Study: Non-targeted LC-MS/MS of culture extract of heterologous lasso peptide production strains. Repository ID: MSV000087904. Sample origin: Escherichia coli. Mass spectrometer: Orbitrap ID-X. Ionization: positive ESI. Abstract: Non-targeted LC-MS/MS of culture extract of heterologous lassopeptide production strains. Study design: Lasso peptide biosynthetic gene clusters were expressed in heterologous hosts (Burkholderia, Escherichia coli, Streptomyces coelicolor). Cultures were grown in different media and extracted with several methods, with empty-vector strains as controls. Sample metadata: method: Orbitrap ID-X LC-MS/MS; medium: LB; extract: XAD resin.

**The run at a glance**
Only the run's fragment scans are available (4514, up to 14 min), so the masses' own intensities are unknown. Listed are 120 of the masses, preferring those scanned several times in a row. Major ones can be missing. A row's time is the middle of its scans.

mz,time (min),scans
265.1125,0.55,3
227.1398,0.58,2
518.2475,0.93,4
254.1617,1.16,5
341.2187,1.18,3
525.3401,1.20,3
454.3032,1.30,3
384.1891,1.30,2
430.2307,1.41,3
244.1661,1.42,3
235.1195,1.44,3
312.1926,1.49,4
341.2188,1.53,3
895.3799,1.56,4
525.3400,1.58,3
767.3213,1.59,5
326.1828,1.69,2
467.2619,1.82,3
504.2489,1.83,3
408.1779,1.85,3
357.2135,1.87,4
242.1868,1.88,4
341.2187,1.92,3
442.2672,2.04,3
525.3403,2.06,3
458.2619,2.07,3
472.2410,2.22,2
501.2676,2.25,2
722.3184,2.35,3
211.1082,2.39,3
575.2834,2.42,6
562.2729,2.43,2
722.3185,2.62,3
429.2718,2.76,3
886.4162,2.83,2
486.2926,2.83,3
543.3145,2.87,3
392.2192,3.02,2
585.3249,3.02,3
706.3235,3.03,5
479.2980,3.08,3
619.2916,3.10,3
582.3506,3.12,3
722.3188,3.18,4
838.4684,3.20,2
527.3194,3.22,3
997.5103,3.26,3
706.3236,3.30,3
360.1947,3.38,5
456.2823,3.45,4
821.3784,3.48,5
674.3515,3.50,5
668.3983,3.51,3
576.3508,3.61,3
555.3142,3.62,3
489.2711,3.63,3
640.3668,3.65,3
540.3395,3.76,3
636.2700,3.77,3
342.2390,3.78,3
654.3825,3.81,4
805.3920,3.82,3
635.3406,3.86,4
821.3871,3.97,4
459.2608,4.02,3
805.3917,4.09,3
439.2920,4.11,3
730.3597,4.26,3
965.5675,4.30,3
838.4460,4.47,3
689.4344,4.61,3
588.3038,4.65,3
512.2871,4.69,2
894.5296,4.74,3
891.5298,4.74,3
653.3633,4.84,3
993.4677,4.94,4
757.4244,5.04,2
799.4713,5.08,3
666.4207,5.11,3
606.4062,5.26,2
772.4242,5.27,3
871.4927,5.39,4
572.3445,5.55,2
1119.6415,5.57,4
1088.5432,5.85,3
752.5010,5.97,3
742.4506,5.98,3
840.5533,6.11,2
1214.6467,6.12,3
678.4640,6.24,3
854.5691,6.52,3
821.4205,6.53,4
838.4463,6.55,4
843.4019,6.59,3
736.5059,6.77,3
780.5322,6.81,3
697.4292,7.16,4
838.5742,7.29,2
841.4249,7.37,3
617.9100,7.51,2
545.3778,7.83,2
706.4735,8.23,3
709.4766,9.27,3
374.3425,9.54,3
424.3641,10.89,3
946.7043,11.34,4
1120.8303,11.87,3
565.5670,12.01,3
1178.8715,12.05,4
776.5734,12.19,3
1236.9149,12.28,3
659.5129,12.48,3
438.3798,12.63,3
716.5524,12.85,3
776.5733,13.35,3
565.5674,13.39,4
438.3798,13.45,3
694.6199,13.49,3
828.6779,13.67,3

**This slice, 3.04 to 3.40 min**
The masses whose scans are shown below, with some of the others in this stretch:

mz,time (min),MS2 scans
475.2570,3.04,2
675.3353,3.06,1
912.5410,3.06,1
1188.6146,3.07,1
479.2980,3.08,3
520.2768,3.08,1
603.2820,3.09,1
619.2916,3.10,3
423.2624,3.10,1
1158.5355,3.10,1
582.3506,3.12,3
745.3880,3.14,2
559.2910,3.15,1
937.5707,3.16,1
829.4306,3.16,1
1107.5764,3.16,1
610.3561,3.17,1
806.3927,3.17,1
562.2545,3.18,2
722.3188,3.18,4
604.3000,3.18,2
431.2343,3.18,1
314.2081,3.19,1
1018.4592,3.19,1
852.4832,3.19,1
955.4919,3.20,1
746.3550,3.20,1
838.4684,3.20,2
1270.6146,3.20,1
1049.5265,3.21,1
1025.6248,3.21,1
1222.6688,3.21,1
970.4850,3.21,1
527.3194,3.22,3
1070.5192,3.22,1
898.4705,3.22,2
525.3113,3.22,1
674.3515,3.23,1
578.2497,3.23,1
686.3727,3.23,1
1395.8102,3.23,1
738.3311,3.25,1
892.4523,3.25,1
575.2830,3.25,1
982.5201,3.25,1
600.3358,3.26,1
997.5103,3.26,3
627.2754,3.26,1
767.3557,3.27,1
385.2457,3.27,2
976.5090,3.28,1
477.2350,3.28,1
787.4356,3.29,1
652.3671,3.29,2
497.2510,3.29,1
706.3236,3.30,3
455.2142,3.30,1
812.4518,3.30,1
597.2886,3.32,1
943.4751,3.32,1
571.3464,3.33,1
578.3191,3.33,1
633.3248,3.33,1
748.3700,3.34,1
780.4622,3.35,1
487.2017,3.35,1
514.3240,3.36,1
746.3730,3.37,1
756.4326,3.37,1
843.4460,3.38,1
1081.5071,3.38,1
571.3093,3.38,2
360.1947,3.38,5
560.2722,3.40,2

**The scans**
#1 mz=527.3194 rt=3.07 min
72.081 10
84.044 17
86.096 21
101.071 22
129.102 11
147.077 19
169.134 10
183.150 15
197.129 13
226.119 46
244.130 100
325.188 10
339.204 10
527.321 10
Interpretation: Assigned product ions: 244.130 C10H18N3O4+, 226.119 C10H16N3O3+, 101.071 C4H9N2O+. C24H43N6O7+; most likely C24H42N6O7 as [M+H]+. No structure assigned. Confidence 0.87. Likely class: Polypeptides.

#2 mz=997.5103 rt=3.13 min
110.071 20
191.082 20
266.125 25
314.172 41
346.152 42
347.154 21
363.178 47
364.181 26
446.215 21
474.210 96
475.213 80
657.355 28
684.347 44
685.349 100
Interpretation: Tentative composition C46H69N12O13+. This scan alone may not settle the call. Confidence 0.72.

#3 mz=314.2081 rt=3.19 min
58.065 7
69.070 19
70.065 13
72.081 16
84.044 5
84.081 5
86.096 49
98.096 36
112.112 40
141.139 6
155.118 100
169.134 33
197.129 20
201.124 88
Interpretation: Fragments: 201.124 C9H17N2O3+, 155.118 C8H15N2O+, 112.112 C7H14N+, 86.096 C5H12N+. C15H28N3O4+; most likely C15H27N3O4 as [M+H]+. No structure assigned. Confidence 0.77.

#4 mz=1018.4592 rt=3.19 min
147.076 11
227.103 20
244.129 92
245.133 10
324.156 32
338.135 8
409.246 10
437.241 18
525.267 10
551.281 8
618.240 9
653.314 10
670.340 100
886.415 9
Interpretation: Low-mass fragments fit 147.076 C5H11N2O3+. No formula scored well. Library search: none.

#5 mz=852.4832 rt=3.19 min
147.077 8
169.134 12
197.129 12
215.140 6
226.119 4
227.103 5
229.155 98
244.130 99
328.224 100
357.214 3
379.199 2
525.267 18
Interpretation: Low-mass fragments fit 169.134 C9H17N2O+, 147.077 C5H11N2O3+. No formula scored well. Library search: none.

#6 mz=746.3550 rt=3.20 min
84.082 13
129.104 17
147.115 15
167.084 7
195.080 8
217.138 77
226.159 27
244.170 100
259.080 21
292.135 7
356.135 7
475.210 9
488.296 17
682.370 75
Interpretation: Assigned ions: 244.170 C16H22NO+, 217.138 C10H21N2OS+. C35H52N7O9S+; most likely C35H51N7O9S as [M+H]+. No structure assigned. Confidence 0.83. Likely class: Polypeptides.
Candidates for C35H51N7O9S [M+H]+, with the chance of each: CS(=O)CCC(NC(=O)C1CCC(=O)N1)C(=O)N1CCCC1C(=O)NC(Cc1ccccc1)C(=O)N1CCCC1C(=O)NC(CCCCN)C(=O)O (in silico) 20%; something else 80%

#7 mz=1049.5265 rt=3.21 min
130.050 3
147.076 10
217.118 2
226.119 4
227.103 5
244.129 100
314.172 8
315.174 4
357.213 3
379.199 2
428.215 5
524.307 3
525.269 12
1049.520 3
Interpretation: C46H73N12O16+; most likely C23H36N6O8 as [2M+H]+. No structure assigned. Confidence 0.84. Likely class: Polypeptides. Another ion of the same compound would help confirm this.

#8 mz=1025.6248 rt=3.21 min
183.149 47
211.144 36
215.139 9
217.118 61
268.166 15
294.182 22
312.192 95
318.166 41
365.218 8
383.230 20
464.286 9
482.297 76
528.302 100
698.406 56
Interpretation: Tentative composition C46H86N10NaO14+. Another ion of the same compound would help confirm this. Confidence 0.60.

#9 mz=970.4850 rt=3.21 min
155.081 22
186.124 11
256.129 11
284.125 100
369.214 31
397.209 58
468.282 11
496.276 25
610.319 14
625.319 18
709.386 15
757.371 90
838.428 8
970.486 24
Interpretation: Tentative composition C46H68N9O14+. Another ion of the same compound would help confirm this. Confidence 0.64.

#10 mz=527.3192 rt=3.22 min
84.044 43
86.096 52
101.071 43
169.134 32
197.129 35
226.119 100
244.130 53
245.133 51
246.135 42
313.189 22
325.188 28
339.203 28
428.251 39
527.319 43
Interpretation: Assigned ions: 244.130 C10H18N3O4+, 226.119 C10H16N3O3+, 86.096 C5H12N+. C24H43N6O7+; most likely C24H42N6O7 as [M+H]+. No structure assigned. Confidence 0.85. Likely class: Polypeptides.

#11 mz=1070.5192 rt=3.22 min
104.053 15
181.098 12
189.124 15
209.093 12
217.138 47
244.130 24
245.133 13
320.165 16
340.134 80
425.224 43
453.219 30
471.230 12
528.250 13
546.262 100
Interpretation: Tentative composition C44H72N13O18+. Another ion of the same compound would help confirm this. Confidence 0.67.

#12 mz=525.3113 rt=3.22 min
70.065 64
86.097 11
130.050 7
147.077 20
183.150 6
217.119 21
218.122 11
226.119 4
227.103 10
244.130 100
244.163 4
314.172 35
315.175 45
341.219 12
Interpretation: Fragment formulas: 314.172 C14H24N3O5+, 244.130 C10H18N3O4+, 70.065 C4H8N+. Tentative composition C26H45N4O5S+. Confidence 0.51.

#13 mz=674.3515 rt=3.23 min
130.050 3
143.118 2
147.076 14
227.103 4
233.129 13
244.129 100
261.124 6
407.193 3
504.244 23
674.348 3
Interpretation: Fragments: 504.244 C24H34N5O7+, 261.124 C14H17N2O3+, 244.129 C10H18N3O4+, 233.129 C13H17N2O2+, 227.103 C10H15N2O4+, 147.076 C5H11N2O3+. Tentatively CC(N)C(=O)NC(C(=O)N1CCCC1C(=O)NC(Cc1ccc(O)cc1)C(=O)N1CCCC1C(=O)NC(CCC(N)=O)C(=O)O)C(C)C or a related isomer (C32H47N7O9, [M+H]+). Confidence 0.52.

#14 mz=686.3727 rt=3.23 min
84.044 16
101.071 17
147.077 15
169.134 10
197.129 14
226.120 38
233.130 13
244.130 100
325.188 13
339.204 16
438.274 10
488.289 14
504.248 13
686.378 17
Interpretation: C30H52N7O11+; most likely C30H51N7O11 as [M+H]+. No structure assigned. This scan alone may not settle the call. Confidence 0.71.

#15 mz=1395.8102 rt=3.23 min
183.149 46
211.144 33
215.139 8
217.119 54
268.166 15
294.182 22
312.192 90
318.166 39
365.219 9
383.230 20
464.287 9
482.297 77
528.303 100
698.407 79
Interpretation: C64H111N14O20+; most likely C32H55N7O10 as [2M+H]+. No structure assigned. Another ion of the same compound would help confirm this. Confidence 0.88.

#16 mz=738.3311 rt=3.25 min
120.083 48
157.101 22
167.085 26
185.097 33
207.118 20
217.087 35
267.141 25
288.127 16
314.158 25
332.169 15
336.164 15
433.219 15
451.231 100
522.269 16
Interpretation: Low-mass fragments fit 157.101 C12H13+. No formula scored well. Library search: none.

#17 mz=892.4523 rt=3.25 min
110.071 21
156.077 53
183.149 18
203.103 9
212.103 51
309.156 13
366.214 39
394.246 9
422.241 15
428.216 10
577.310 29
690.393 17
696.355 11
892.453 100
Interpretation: Low-mass fragments fit 156.077 C6H10N3O2+, 110.071 C5H8N3+. Commonly read as 110.071 (histidine immonium), though other structures fit. No formula scored well. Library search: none.

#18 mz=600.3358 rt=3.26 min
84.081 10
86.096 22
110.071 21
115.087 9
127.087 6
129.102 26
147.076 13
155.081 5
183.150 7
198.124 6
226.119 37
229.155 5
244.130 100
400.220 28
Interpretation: C26H46N7O9+; most likely C26H45N7O9 as [M+H]+. No structure assigned. This scan alone may not settle the call. Confidence 0.73.

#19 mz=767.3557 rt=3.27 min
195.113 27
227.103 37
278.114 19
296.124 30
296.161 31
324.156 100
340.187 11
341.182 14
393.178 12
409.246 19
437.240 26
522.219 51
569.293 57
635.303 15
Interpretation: Peaks explained: 227.103 C10H15N2O4+, 195.113 C10H15N2O2+. C33H51N8O13+; most likely C33H50N8O13 as [M+H]+. No structure assigned. Confidence 0.93. Likely class: Polypeptides.

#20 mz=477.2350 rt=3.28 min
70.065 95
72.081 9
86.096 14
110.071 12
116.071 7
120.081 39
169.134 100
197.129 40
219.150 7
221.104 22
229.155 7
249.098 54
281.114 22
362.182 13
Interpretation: Assigned ions: 169.134 C9H17N2O+, 70.065 C4H8N+. C23H33N4O7+; most likely C23H32N4O7 as [M+H]+. No structure assigned. Confidence 1.00. Likely class: Polypeptides.

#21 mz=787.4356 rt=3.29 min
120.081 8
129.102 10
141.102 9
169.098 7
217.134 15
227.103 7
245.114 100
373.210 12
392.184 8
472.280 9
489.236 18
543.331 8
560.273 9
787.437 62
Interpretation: Low-mass fragments fit 141.102 C7H13N2O+, 129.102 C6H13N2O+, 120.081 C8H10N+. No formula scored well. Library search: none.

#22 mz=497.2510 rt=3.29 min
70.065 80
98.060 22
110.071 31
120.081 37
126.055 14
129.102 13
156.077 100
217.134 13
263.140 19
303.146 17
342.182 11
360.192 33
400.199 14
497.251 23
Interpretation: Fragment formulas: 156.077 C6H10N3O2+, 120.081 C8H10N+, 70.065 C4H8N+. C25H33N6O5+; most likely C25H32N6O5 as [M+H]+. No structure assigned. Confidence 0.99. Likely class: Polypeptides.
Candidates for C25H32N6O5 [M+H]+, with the chance of each: O=C(O)C(Cc1cnc[nH]1)NC(=O)C(Cc1ccccc1)NC(=O)C1CCCN1C(=O)C1CCCN1 (in silico) 25%; something else 75%

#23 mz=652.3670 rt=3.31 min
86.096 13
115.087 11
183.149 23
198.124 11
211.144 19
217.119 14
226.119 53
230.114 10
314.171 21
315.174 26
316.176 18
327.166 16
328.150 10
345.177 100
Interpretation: Assigned ions: 345.177 C14H25N4O6+, 315.174 C23H23O+, 226.119 C10H16N3O3+. C30H50N7O9+; most likely C30H49N7O9 as [M+H]+. No structure assigned. Confidence 0.97.

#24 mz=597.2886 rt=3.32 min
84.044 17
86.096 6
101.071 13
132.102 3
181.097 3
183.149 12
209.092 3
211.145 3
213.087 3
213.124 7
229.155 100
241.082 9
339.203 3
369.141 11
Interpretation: Fragments: 229.155 C11H21N2O3+, 183.149 C10H19N2O+, 101.071 C4H9N2O+, 84.044 C4H6NO+. C26H41N6O10+; most likely C26H40N6O10 as [M+H]+. No structure assigned. Confidence 0.96.
Candidates for C26H40N6O10 [M+H]+, with the chance of each: CCC(C)C(NC(=O)C1CCCN1C(=O)C(CCC(N)=O)NC(=O)C(CCC(=O)O)NC(=O)C1CCC(=O)N1)C(=O)O (in silico) 11%; CC(C)CC(NC(=O)C1CCCN1C(=O)C(CCC(N)=O)NC(=O)C(CCC(=O)O)NC(=O)C1CCC(=O)N1)C(=O)O (in silico) 3%; something else 86%

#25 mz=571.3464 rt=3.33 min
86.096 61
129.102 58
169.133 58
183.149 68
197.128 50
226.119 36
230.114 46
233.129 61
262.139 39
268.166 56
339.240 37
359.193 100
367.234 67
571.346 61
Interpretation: Assigned ions: 359.193 C15H27N4O6+, 183.149 C10H19N2O+, 86.096 C5H12N+. Ion formula C26H47N6O8+; adduct and structure open. Confidence 0.98. Likely class: Polypeptides.

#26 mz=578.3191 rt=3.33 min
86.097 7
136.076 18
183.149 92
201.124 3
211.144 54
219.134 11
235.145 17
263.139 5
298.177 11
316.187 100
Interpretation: C28H44N5O8+; most likely C28H43N5O8 as [M+H]+. No structure assigned. Confidence 0.99.

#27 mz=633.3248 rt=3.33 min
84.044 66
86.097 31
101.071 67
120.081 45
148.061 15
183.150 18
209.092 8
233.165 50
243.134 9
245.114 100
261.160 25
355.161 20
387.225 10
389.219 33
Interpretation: Assigned ions: 233.165 C14H21N2O+, 120.081 C8H10N+, 101.071 C4H9N2O+, 84.044 C4H6NO+. C30H45N6O9+; most likely C30H44N6O9 as [M+H]+. No structure assigned. Confidence 0.96. Likely class: Polypeptides.
Candidates for C30H44N6O9 [M+H]+, with the chance of each: CC(C)CC(NC(=O)C(N)Cc1ccccc1)C(=O)NC(CCC(N)=O)C(=O)N1CCCC1C(=O)NC(CCC(=O)O)C(=O)O (in silico) 19%; something else 81%

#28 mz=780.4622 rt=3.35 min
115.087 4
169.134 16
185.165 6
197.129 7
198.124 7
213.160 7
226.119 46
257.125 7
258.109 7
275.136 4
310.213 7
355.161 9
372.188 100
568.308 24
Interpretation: Fragment formulas: 568.308 C25H42N7O8+, 257.125 C10H17N4O4+, 226.119 C10H16N3O3+, 169.134 C9H17N2O+. C36H62N9O10+; most likely C36H61N9O10 as [M+H]+. No structure assigned. Confidence 0.93. Likely class: Polypeptides.

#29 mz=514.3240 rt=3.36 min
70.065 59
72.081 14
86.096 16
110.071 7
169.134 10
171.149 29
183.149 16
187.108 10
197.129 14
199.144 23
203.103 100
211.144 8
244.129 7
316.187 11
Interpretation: Fragment formulas: 203.103 C8H15N2O4+, 171.149 C9H19N2O+, 70.065 C4H8N+. Tentative composition C24H44N5O7+. Confidence 0.55.

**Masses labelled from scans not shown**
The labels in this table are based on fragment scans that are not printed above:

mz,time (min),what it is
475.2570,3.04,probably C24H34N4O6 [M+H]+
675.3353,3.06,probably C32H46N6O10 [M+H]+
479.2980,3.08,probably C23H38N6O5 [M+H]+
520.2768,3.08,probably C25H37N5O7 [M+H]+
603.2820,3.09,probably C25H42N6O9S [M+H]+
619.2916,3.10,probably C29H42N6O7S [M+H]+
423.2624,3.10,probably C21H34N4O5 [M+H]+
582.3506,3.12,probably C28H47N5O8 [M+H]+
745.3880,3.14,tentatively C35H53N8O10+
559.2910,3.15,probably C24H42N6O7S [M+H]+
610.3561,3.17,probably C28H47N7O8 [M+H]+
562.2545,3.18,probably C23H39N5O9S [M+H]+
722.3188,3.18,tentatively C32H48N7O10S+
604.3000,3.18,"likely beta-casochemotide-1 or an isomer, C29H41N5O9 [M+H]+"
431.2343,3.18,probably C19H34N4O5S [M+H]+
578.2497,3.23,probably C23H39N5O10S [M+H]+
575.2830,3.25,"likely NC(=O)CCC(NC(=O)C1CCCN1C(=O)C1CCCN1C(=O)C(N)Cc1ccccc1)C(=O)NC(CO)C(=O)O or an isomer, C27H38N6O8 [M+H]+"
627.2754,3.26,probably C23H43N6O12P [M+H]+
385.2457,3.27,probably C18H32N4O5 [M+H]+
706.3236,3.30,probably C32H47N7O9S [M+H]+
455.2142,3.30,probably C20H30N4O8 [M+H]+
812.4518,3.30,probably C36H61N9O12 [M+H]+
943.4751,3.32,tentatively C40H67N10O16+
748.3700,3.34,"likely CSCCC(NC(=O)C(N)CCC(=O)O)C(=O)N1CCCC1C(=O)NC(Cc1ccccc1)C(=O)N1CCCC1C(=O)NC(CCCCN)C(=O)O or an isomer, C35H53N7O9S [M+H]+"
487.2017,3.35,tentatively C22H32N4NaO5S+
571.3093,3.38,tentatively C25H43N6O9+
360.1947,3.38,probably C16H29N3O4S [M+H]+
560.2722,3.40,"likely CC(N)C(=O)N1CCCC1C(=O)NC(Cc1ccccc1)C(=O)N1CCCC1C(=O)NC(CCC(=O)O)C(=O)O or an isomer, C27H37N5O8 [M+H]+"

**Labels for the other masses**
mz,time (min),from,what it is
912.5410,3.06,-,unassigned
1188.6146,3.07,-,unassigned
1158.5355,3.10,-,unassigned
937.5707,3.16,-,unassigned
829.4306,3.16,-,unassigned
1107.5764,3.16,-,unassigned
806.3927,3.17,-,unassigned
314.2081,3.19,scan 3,probably C15H27N3O4 [M+H]+
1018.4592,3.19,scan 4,unassigned
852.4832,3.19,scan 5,unassigned
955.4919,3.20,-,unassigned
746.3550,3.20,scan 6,probably C35H51N7O9S [M+H]+
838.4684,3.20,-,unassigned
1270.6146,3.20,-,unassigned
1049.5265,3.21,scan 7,probably C23H36N6O8 [2M+H]+
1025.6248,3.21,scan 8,tentatively C46H86N10NaO14+
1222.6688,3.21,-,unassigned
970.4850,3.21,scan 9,tentatively C46H68N9O14+
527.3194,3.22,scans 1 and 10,probably C24H42N6O7 [M+H]+
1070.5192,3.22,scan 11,tentatively C44H72N13O18+
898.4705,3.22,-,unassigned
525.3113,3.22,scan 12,tentatively C26H45N4O5S+
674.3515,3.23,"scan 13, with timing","tentatively CC(N)C(=O)NC(C(=O)N1CCCC1C(=O)NC(Cc1ccc(O)cc1)C(=O)N1CCCC1C(=O)NC(CCC(N)=O)C(=O)O)C(C)C or an isomer, C32H47N7O9 [M+H]+, though it may just be [M+Na]+ of the molecule that gives 652.3671 (C30H49N7O9)"
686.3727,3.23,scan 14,probably C30H51N7O11 [M+H]+
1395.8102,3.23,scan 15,probably C32H55N7O10 [2M+H]+
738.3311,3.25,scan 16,unassigned
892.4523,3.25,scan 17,unassigned
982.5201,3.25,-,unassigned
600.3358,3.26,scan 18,probably C26H45N7O9 [M+H]+
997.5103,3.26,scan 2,tentatively C46H69N12O13+
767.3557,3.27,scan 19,probably C33H50N8O13 [M+H]+
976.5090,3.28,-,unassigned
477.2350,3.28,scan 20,probably C23H32N4O7 [M+H]+
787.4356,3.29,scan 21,unassigned
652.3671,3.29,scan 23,probably C30H49N7O9 [M+H]+
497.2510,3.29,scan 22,probably C25H32N6O5 [M+H]+
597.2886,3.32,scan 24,probably C26H40N6O10 [M+H]+
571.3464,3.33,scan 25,C26H47N6O8+
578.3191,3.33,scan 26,probably C28H43N5O8 [M+H]+
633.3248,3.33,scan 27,probably C30H44N6O9 [M+H]+
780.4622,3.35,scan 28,probably C36H61N9O10 [M+H]+
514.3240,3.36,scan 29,tentatively C24H44N5O7+
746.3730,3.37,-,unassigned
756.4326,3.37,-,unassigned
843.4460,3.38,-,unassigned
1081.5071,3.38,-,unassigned